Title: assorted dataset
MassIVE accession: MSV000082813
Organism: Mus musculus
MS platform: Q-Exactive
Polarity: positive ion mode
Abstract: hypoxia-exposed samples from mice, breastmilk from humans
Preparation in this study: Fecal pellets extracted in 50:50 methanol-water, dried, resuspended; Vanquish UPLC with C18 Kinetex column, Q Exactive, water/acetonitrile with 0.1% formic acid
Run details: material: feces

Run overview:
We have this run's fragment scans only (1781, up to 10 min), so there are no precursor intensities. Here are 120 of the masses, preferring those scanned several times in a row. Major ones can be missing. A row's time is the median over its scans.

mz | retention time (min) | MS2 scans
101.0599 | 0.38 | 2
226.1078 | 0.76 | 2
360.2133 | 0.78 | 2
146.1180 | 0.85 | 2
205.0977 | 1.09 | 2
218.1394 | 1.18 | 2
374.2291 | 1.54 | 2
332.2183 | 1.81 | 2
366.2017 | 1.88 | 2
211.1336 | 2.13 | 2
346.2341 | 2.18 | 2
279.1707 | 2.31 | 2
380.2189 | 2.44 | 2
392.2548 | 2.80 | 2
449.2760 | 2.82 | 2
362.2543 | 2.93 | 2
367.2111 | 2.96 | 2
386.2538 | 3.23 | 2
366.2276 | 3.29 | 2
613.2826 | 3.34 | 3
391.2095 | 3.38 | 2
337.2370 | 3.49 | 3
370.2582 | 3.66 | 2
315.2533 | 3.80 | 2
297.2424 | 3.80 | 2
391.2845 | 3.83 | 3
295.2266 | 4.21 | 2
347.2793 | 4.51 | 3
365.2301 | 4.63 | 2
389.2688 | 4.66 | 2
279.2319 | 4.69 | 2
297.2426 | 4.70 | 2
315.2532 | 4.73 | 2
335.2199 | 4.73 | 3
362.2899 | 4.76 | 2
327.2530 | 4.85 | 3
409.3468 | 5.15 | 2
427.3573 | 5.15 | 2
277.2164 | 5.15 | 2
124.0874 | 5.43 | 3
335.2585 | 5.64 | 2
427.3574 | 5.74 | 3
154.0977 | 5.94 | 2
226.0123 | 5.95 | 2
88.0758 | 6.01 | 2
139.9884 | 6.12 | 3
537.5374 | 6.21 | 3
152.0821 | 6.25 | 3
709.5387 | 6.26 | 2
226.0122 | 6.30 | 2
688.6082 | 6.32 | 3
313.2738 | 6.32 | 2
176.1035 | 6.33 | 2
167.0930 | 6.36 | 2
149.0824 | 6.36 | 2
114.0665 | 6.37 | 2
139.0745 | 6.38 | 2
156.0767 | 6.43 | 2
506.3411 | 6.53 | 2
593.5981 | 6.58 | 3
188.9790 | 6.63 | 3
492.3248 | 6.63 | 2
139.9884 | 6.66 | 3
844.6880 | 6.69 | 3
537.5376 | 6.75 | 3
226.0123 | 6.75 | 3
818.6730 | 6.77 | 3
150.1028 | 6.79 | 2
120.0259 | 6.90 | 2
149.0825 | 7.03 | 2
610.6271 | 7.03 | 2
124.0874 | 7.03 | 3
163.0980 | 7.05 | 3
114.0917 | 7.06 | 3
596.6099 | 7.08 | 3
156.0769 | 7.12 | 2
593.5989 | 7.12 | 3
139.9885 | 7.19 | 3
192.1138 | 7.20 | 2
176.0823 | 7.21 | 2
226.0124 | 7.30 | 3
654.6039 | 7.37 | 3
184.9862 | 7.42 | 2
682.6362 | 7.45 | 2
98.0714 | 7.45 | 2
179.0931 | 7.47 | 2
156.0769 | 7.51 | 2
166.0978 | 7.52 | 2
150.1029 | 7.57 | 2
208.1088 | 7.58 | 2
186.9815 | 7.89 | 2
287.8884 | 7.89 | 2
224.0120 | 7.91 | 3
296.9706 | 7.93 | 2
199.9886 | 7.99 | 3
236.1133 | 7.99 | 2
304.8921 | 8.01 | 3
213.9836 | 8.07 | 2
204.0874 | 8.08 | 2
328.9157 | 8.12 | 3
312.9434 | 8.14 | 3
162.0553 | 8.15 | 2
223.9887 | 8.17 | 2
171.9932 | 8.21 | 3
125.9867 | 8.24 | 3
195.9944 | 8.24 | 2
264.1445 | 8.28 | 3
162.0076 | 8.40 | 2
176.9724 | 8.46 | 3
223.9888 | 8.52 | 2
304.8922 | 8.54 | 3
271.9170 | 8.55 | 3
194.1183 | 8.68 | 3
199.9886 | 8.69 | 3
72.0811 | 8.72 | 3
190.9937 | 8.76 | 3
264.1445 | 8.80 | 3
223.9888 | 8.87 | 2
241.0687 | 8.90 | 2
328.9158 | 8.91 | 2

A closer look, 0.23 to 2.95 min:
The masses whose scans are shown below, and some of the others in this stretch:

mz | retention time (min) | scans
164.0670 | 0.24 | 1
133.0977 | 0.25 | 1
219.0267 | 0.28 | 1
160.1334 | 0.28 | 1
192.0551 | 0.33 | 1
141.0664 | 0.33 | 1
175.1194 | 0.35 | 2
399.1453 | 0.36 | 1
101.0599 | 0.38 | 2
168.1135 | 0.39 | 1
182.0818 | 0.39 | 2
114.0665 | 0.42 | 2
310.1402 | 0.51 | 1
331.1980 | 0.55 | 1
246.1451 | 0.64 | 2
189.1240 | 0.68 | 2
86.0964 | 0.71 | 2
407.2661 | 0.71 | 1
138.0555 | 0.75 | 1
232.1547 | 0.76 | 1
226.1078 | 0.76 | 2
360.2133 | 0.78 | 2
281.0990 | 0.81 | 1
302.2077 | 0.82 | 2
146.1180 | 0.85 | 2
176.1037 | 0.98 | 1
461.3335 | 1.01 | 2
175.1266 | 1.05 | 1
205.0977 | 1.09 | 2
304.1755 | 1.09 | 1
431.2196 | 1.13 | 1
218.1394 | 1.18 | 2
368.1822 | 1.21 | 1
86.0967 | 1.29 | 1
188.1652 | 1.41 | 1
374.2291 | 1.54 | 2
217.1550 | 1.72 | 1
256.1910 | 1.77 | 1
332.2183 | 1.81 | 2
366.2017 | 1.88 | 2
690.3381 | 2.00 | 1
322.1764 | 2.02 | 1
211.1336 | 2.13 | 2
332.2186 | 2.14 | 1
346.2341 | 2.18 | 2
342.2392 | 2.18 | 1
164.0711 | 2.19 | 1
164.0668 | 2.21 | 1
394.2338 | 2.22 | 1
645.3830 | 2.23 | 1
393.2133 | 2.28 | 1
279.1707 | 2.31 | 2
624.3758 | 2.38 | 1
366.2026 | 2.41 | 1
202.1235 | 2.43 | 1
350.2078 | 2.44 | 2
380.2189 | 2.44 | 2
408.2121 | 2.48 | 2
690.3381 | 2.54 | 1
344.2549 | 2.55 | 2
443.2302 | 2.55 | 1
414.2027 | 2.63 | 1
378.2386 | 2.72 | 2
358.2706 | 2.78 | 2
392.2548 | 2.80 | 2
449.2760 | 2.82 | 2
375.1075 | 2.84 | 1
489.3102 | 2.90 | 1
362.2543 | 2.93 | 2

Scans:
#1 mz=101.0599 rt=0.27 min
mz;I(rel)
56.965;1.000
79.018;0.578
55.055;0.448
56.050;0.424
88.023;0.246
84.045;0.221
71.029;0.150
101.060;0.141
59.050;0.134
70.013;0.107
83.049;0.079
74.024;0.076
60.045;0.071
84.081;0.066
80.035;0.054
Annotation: Ion formula probably C5H9O2+. Another ion of the same compound would help confirm this. Some main peaks are unassigned, so the spectrum may be mixed.

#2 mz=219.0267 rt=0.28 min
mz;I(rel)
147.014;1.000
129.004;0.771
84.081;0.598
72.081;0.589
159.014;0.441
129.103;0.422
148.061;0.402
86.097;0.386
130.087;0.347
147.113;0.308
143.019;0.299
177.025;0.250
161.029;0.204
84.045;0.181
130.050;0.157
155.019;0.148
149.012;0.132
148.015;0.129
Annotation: Fragments with one fitting formula: 130.050 C5H8NO3+, 84.045 C4H6NO+. No formula scored well. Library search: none.

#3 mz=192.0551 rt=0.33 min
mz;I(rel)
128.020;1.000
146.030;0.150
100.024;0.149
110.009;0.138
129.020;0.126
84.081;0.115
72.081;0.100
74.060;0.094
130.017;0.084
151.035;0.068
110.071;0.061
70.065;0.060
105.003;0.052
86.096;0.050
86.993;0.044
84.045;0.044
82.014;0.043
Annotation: Fragments with one fitting formula: 110.071 C5H8N3+, 84.081 C5H10N+, 74.060 C3H8NO+, 72.081 C4H10N+, 70.065 C4H8N+. No formula scored well. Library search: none.

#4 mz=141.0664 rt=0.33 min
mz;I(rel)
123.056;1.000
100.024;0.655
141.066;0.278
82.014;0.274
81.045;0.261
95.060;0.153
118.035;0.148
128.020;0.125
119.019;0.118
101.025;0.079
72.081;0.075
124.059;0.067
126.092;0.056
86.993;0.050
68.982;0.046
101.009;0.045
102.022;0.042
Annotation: Likely imidazole propionate, O=C(O)CCc1c[nH]cn1 (C6H8N2O2, [M+H]+). (p = 0.75).
Peaks: 141.066: C6H9N2O2+ precursor; 123.056: C6H7N2O+; 95.060: C5H7N2+; 81.045: C4H5N2+ (piece *Cc1c[nH]cn1)
Candidates for C6H8N2O2 [M+H]+, with the chance of each: imidazole propionate, O=C(O)CCc1c[nH]cn1: 0.75; 2-(1,2-dihydropyrazin-2-yl)acetic acid, O=C(O)CC1C=NC=CN1: 0.09; not listed: 0.16

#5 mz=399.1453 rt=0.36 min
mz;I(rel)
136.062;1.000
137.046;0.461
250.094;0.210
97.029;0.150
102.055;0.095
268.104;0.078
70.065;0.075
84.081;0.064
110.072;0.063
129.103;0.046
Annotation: [M]+ of C15H23N6O5S; probably S-adenosyl-L-methionine, C[S+](CCC(N)C(=O)O)CC1OC(n2cnc3c(N)ncnc32)C(O)C1O or a near isomer. (p = 0.75). Class: 5'-deoxyribonucleosides.
Peaks: 268.104: C10H14N5O4+; 250.094: C10H12N5O3+; 137.046: C5H5N4O+; 136.062: C5H6N5+; 129.103: C6H13N2O+; 110.072: C5H8N3+; 102.055: C4H8NO2+; 97.029: C5H5O2+; 84.081: C5H10N+; 70.065: C4H8N+
Candidates for C15H23N6O5S [M]+, with the chance of each: S-adenosyl-L-methionine, C[S+](CCC(N)C(=O)O)CC1OC(n2cnc3c(N)ncnc32)C(O)C1O: 0.19; C[S+](CCC(N)C(=O)O)C(O)C1OC(n2cnc3c(N)ncnc32)CC1O: 0.09; not listed: 0.72

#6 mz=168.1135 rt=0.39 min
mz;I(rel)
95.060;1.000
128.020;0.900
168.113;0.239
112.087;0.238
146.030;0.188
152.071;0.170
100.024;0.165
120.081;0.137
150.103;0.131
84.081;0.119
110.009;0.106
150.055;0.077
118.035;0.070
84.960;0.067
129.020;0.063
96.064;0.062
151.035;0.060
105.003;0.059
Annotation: C8H14N3O+; most likely C8H13N3O as [M+H]+. No structure assigned.

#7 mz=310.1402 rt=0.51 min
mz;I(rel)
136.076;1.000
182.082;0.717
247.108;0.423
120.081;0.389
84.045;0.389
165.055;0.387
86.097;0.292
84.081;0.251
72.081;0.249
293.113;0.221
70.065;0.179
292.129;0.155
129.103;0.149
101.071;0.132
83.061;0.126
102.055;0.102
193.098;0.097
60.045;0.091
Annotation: [M+H]+ of C14H19N3O5; probably Gln-Tyr, NC(=O)CCC(N)C(=O)NC(Cc1ccc(O)cc1)C(=O)O or a near isomer. (p = 0.71).
Peaks: 293.113: C14H17N2O5+; 292.129: C14H18N3O4+; 247.108: C13H15N2O3+; 193.098: C10H13N2O2+; 182.082: C9H12NO3+; 165.055: C9H9O3+; 136.076: C8H10NO+; 129.103: C6H13N2O+; 120.081: C8H10N+; 102.055: C4H8NO2+; 101.071: C4H9N2O+; 86.097: C5H12N+; 84.081: C5H10N+; 84.045: C4H6NO+; 83.061: C4H7N2+; 72.081: C4H10N+; 70.065: C4H8N+; 60.045: C2H6NO+

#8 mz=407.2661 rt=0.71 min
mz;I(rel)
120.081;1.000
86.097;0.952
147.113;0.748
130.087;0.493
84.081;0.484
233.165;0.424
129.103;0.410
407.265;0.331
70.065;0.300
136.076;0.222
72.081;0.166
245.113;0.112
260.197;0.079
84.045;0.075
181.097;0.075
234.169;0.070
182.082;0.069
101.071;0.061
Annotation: C21H35N4O4+; most likely C21H34N4O4 as [M+H]+. No structure assigned. (p = 0.98).
Peaks: 407.265: C21H35N4O4+ precursor; 260.197: C12H26N3O3+; 233.165: C14H21N2O+; 182.082: C9H12NO3+; 181.097: C9H13N2O2+; 147.113: C6H15N2O2+; 136.076: C8H10NO+; 130.087: C6H12NO2+; 129.103: C6H13N2O+; 120.081: C8H10N+; 101.071: C4H9N2O+; 86.097: C5H12N+; 84.081: C5H10N+; 84.045: C4H6NO+; 72.081: C4H10N+; 70.065: C4H8N+
Candidates for C21H34N4O4 [M+H]+, with the chance of each: phenylalanylleucyllysine, CC(C)CC(NC(=O)C(N)Cc1ccccc1)C(=O)NC(CCCCN)C(=O)O: 0.19; FIK, CCC(C)C(NC(=O)C(N)Cc1ccccc1)C(=O)NC(CCCCN)C(=O)O: 0.13; leucylphenylalanyllysine, CC(C)CC(N)C(=O)NC(Cc1ccccc1)C(=O)NC(CCCCN)C(=O)O: 0.03; not listed: 0.65

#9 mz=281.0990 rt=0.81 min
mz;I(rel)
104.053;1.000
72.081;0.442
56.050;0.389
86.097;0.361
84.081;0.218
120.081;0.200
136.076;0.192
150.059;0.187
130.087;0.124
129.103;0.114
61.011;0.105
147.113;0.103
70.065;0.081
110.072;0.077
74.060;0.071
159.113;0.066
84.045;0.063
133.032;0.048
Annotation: [M+H]+ of C10H20N2O3S2; probably H-met-met-oh, CSCCC(N)C(=O)NC(CCSC)C(=O)O or a near isomer. (p = 0.74). Class: Carboxylic acids and derivatives.
Peaks: 159.113: C7H15N2O2+; 150.059: C5H12NO2S+; 147.113: C6H15N2O2+; 136.076: C8H10NO+; 133.032: C5H9O2S+; 130.087: C6H12NO2+; 129.103: C6H13N2O+; 120.081: C8H10N+; 104.053: C4H10NS+; 86.097: C5H12N+; 84.081: C5H10N+; 84.045: C4H6NO+; 74.060: C3H8NO+; 72.081: C4H10N+; 70.065: C4H8N+; 61.011: C2H5S+; 56.050: C3H6N+

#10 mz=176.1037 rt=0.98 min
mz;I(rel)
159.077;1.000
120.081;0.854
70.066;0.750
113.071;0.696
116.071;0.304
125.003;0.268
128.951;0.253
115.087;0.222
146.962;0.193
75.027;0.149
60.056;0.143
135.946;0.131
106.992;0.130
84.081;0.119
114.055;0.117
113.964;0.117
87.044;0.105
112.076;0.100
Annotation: [M+H]+ of C6H13N3O3; best candidate, uncertain: Citrulline, NC(=O)NCCCC(N)C(=O)O. (p = 0.67).
Peaks: 159.077: C6H11N2O3+; 116.071: C5H10NO2+; 115.087: C5H11N2O+; 114.055: C5H8NO2+; 113.071: C5H9N2O+; 87.044: C4H7O2+; 84.081: C5H10N+; 70.066: C4H8N+
Candidates for C6H13N3O3 [M+H]+, with the chance of each: Citrulline, NC(=O)NCCCC(N)C(=O)O: 0.67; not listed: 0.33

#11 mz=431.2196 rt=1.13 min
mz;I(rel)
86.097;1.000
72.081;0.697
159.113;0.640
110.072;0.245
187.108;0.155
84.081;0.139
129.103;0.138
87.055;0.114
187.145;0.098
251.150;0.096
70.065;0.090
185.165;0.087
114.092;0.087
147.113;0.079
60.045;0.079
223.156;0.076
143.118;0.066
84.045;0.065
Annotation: Fragments with one fitting formula: 159.113 C7H15N2O2+, 147.113 C6H15N2O2+, 143.118 C7H15N2O+, 129.103 C6H13N2O+, 114.092 C6H12NO+, 110.072 C5H8N3+, 87.055 C3H7N2O+, 86.097 C5H12N+, 84.081 C5H10N+, 84.045 C4H6NO+, 72.081 C4H10N+, 70.065 C4H8N+, 60.045 C2H6NO+. Formula candidates: C24H27N6O2+ 0.41. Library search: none.

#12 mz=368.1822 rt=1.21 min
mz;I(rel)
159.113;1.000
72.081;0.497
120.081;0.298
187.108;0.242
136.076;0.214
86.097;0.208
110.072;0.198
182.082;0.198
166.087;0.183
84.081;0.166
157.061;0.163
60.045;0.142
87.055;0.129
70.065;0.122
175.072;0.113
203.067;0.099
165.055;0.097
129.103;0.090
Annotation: [M+H]+ of C17H25N3O6; a weak lead is Ser-Val-Tyr, CC(C)C(NC(=O)C(N)CO)C(=O)NC(Cc1ccc(O)cc1)C(=O)O or something close to it. (p = 0.52).
Peaks: 203.067: C7H11N2O5+; 187.108: C8H15N2O3+; 182.082: C9H12NO3+; 175.072: C6H11N2O4+; 166.087: C9H12NO2+; 165.055: C9H9O3+; 159.113: C7H15N2O2+; 157.061: C6H9N2O3+; 136.076: C8H10NO+; 129.103: C6H13N2O+; 120.081: C8H10N+; 110.072: C5H8N3+; 87.055: C3H7N2O+; 86.097: C5H12N+; 84.081: C5H10N+; 72.081: C4H10N+; 70.065: C4H8N+; 60.045: C2H6NO+
Candidates for C17H25N3O6 [M+H]+, with the chance of each: Ser-Val-Tyr, CC(C)C(NC(=O)C(N)CO)C(=O)NC(Cc1ccc(O)cc1)C(=O)O: 0.28; Val-Ser-Tyr, CC(C)C(N)C(=O)NC(CO)C(=O)NC(Cc1ccc(O)cc1)C(=O)O: 0.05; not listed: 0.67

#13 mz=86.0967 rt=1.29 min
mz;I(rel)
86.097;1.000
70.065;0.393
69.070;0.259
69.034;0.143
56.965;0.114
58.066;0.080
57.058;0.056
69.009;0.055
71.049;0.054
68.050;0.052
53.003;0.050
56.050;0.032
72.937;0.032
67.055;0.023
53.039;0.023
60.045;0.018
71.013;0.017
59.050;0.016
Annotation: C5H12N+; most likely C5H11N as [M+H]+. No structure assigned. (p = 0.84).
Peaks: 86.097: C5H12N+ precursor; 70.065: C4H8N+; 69.070: C5H9+; 58.066: C3H8N+; 56.050: C3H6N+
Candidates for C5H11N [M+H]+, with the chance of each: Piperidine, C1CCNCC1: 0.33; pentan-2-imine, CCCC(C)=N: 0.09; not listed: 0.58

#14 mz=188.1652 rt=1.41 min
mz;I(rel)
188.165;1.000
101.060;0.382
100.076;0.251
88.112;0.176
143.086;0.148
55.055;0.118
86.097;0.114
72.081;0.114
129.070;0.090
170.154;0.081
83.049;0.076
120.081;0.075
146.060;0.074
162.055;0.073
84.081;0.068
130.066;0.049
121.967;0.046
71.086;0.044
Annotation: C10H22NO2+; most likely C10H21NO2 as [M+H]+. No structure assigned. (p = 0.71).
Peaks: 188.165: C10H22NO2+ precursor; 170.154: C10H20NO+; 101.060: C5H9O2+; 100.076: C5H10NO+; 88.112: C5H14N+; 86.097: C5H12N+; 84.081: C5H10N+; 83.049: C5H7O+; 72.081: C4H10N+; 71.086: C5H11+; 55.055: C4H7+

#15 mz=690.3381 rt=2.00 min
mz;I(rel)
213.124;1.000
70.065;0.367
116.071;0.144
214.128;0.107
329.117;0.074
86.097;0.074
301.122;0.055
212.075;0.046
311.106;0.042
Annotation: C30H52N5O11S+; most likely C30H51N5O11S as [M+H]+. No structure assigned. (p = 0.89).
Peaks: 301.122: C13H21N2O4S+; 213.124: C10H17N2O3+; 212.075: C10H14NO2S+; 116.071: C5H10NO2+; 86.097: C5H12N+; 70.065: C4H8N+
Candidates for C30H51N5O11S [M+H]+, with the chance of each: CSCCC(NCC(=O)C(O)C(O)C(O)CO)C(=O)NC(C)C(=O)NC(CC(C)C)C(=O)N1CCCC1C(=O)N1CCCC1C(=O)O (in silico): 0.20; not listed: 0.80

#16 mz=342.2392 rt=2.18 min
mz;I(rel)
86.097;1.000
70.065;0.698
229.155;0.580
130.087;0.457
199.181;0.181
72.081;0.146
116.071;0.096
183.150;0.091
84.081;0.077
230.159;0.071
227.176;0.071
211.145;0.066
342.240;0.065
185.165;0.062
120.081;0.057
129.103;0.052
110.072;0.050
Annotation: C17H32N3O4+; most likely C17H31N3O4 as [M+H]+. No structure assigned. (p = 0.96).
Peaks: 342.240: C17H32N3O4+ precursor; 229.155: C11H21N2O3+; 227.176: C12H23N2O2+; 211.145: C11H19N2O2+; 199.181: C11H23N2O+; 185.165: C10H21N2O+; 183.150: C10H19N2O+; 130.087: C6H12NO2+; 129.103: C6H13N2O+; 120.081: C8H10N+; 116.071: C5H10NO2+; 110.072: C5H8N3+; 86.097: C5H12N+; 84.081: C5H10N+; 72.081: C4H10N+; 70.065: C4H8N+
Candidates for C17H31N3O4 [M+H]+, with the chance of each: diprotin A, CCC(C)C(N)C(=O)N1CCCC1C(=O)NC(C(=O)O)C(C)CC: 0.13; Ile-Leu-Pro, CCC(C)C(N)C(=O)NC(CC(C)C)C(=O)N1CCCC1C(=O)O: 0.05; Ile-Ile-Pro, CCC(C)C(N)C(=O)NC(C(=O)N1CCCC1C(=O)O)C(C)CC: 0.04; not listed: 0.78

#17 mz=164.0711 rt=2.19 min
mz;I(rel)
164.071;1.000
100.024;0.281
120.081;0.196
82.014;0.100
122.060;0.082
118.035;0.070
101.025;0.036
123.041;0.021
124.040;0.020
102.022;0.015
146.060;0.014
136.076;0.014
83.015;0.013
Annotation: Composition C9H10NO2+; not identified further.

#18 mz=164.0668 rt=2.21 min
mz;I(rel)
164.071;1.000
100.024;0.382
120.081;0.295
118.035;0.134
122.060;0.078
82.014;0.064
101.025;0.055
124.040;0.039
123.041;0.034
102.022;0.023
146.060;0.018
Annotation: No formula scored well. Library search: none.

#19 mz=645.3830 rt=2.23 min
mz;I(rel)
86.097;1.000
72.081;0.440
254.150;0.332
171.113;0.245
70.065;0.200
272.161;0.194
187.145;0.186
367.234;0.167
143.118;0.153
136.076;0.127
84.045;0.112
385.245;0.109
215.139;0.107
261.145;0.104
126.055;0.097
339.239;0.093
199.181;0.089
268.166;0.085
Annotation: C29H53N6O10+; most likely C29H52N6O10 as [M+H]+. No structure assigned. (p = 0.75).
Peaks: 272.161: C12H22N3O4+; 268.166: C13H22N3O3+; 261.145: C11H21N2O5+; 254.150: C12H20N3O3+; 215.139: C10H19N2O3+; 199.181: C11H23N2O+; 187.145: C9H19N2O2+; 171.113: C8H15N2O2+; 143.118: C7H15N2O+; 136.076: C8H10NO+; 126.055: C6H8NO2+; 86.097: C5H12N+; 84.045: C4H6NO+; 72.081: C4H10N+; 70.065: C4H8N+

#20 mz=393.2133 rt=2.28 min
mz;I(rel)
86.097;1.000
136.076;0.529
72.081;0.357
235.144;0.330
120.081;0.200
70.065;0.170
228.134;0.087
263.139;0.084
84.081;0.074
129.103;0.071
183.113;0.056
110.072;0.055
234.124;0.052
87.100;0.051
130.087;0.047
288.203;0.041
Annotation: [M+H]+ of C19H28N4O5; a weak lead is Asn-Leu-Phe, CC(C)CC(NC(=O)C(N)CC(N)=O)C(=O)NC(Cc1ccccc1)C(=O)O or something close to it. (p = 0.52).
Peaks: 263.139: C14H19N2O3+; 235.144: C13H19N2O2+; 234.124: C12H16N3O2+; 228.134: C10H18N3O3+; 183.113: C9H15N2O2+; 136.076: C8H10NO+; 130.087: C6H12NO2+; 129.103: C6H13N2O+; 120.081: C8H10N+; 110.072: C5H8N3+; 86.097: C5H12N+; 84.081: C5H10N+; 72.081: C4H10N+; 70.065: C4H8N+

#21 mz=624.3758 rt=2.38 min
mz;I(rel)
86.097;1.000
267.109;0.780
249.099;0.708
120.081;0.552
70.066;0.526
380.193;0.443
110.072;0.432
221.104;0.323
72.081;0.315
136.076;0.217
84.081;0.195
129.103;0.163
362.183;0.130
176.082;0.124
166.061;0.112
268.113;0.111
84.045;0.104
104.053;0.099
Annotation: Fragments with one fitting formula: 136.076 C8H10NO+, 129.103 C6H13N2O+, 120.081 C8H10N+, 110.072 C5H8N3+, 86.097 C5H12N+, 84.081 C5H10N+, 84.045 C4H6NO+, 72.081 C4H10N+, 70.066 C4H8N+. Formula candidates: C34H50N5O6+ 0.21. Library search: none.

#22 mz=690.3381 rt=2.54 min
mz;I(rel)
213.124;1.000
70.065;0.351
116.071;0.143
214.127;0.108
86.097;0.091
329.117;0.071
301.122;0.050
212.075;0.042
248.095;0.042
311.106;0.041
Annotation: C30H52N5O11S+; most likely C30H51N5O11S as [M+H]+. No structure assigned. (p = 0.89).
Peaks: 301.122: C13H21N2O4S+; 248.095: C10H18NO4S+; 213.124: C10H17N2O3+; 212.075: C10H14NO2S+; 116.071: C5H10NO2+; 86.097: C5H12N+; 70.065: C4H8N+
Candidates for C30H51N5O11S [M+H]+, with the chance of each: CSCCC(NCC(=O)C(O)C(O)C(O)CO)C(=O)NC(C)C(=O)NC(CC(C)C)C(=O)N1CCCC1C(=O)N1CCCC1C(=O)O (in silico): 0.20; not listed: 0.80

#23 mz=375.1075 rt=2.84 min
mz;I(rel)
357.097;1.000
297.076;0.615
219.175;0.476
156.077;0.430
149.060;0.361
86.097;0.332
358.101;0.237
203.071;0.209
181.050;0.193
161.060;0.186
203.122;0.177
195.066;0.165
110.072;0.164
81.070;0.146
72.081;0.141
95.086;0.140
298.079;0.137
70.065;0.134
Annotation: Losses from the precursor: H2O to 357.097. Fragments with one fitting formula: 156.077 C6H10N3O2+, 110.072 C5H8N3+, 95.086 C7H11+, 86.097 C5H12N+, 81.070 C6H9+, 72.081 C4H10N+, 70.065 C4H8N+. No formula scored well. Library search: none.

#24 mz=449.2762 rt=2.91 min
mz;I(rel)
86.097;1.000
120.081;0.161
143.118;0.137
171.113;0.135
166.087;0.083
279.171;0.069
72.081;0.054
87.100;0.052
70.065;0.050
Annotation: C23H37N4O5+; most likely C23H36N4O5 as [M+H]+. No structure assigned. (p = 1.00). Class: Polypeptides.
Peaks: 279.171: C15H23N2O3+; 171.113: C8H15N2O2+; 166.087: C9H12NO2+; 143.118: C7H15N2O+; 120.081: C8H10N+; 86.097: C5H12N+; 72.081: C4H10N+; 70.065: C4H8N+

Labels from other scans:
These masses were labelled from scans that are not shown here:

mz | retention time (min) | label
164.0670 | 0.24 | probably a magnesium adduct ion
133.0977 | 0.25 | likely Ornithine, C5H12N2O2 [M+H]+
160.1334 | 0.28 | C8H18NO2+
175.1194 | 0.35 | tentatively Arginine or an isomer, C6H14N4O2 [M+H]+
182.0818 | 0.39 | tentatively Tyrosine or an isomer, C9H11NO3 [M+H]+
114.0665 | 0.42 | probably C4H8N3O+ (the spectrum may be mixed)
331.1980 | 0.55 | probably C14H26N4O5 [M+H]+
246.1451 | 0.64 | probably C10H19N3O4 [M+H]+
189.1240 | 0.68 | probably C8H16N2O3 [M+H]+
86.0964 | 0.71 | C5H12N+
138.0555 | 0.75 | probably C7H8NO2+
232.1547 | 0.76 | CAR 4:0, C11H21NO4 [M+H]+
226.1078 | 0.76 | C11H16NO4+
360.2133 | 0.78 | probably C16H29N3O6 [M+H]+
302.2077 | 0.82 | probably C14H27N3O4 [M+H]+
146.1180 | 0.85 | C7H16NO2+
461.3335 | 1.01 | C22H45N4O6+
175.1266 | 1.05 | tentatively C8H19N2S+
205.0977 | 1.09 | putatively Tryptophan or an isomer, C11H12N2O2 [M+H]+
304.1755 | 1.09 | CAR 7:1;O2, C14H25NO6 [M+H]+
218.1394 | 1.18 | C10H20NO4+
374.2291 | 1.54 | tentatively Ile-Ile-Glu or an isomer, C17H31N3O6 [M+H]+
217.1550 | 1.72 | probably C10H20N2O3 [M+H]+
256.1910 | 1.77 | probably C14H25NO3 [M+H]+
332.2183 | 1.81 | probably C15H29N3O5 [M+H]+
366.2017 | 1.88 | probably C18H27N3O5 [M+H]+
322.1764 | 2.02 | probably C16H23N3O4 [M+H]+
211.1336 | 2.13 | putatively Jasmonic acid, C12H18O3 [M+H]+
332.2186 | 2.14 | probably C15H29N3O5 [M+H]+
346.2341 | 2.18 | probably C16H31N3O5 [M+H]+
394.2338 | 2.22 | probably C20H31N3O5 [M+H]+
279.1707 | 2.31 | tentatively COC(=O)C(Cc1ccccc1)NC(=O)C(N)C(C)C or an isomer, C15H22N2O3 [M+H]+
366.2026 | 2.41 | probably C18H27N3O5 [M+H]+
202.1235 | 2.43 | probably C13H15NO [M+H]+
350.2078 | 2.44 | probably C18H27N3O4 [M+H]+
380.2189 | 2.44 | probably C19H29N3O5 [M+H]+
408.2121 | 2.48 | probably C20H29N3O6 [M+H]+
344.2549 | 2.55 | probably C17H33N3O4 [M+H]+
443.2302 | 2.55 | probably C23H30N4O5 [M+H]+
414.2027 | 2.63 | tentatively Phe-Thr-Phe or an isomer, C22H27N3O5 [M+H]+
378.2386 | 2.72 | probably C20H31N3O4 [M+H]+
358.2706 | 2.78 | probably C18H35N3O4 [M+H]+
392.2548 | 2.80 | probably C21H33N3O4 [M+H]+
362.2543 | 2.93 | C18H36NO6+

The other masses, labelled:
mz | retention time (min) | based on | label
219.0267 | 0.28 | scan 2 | unlabelled
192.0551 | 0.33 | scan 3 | unlabelled
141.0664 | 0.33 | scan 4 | likely imidazole propionate, C6H8N2O2 [M+H]+
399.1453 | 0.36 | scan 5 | likely S-adenosyl-L-methionine or an isomer, C15H23N6O5S [M]+
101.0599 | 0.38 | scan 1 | tentatively C5H9O2+ (the spectrum may be mixed)
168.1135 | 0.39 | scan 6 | probably C8H13N3O [M+H]+
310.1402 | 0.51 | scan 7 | likely Gln-Tyr or an isomer, C14H19N3O5 [M+H]+
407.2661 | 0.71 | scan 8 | probably C21H34N4O4 [M+H]+
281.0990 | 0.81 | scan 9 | likely H-met-met-oh or an isomer, C10H20N2O3S2 [M+H]+
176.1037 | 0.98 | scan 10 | tentatively Citrulline, C6H13N3O3 [M+H]+
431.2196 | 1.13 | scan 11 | unlabelled
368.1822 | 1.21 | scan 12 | tentatively Ser-Val-Tyr or an isomer, C17H25N3O6 [M+H]+
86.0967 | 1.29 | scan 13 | probably C5H11N [M+H]+
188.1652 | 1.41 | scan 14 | probably C10H21NO2 [M+H]+
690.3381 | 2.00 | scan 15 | probably C30H51N5O11S [M+H]+
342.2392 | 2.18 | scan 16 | probably C17H31N3O4 [M+H]+
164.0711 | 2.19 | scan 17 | probably C9H10NO2+
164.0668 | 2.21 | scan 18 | unlabelled
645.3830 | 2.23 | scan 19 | probably C29H52N6O10 [M+H]+
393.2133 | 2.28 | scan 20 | tentatively Asn-Leu-Phe or an isomer, C19H28N4O5 [M+H]+
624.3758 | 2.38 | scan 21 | unlabelled
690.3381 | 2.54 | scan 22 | probably C30H51N5O11S [M+H]+
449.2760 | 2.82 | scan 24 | probably C23H36N4O5 [M+H]+
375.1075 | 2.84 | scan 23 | unlabelled
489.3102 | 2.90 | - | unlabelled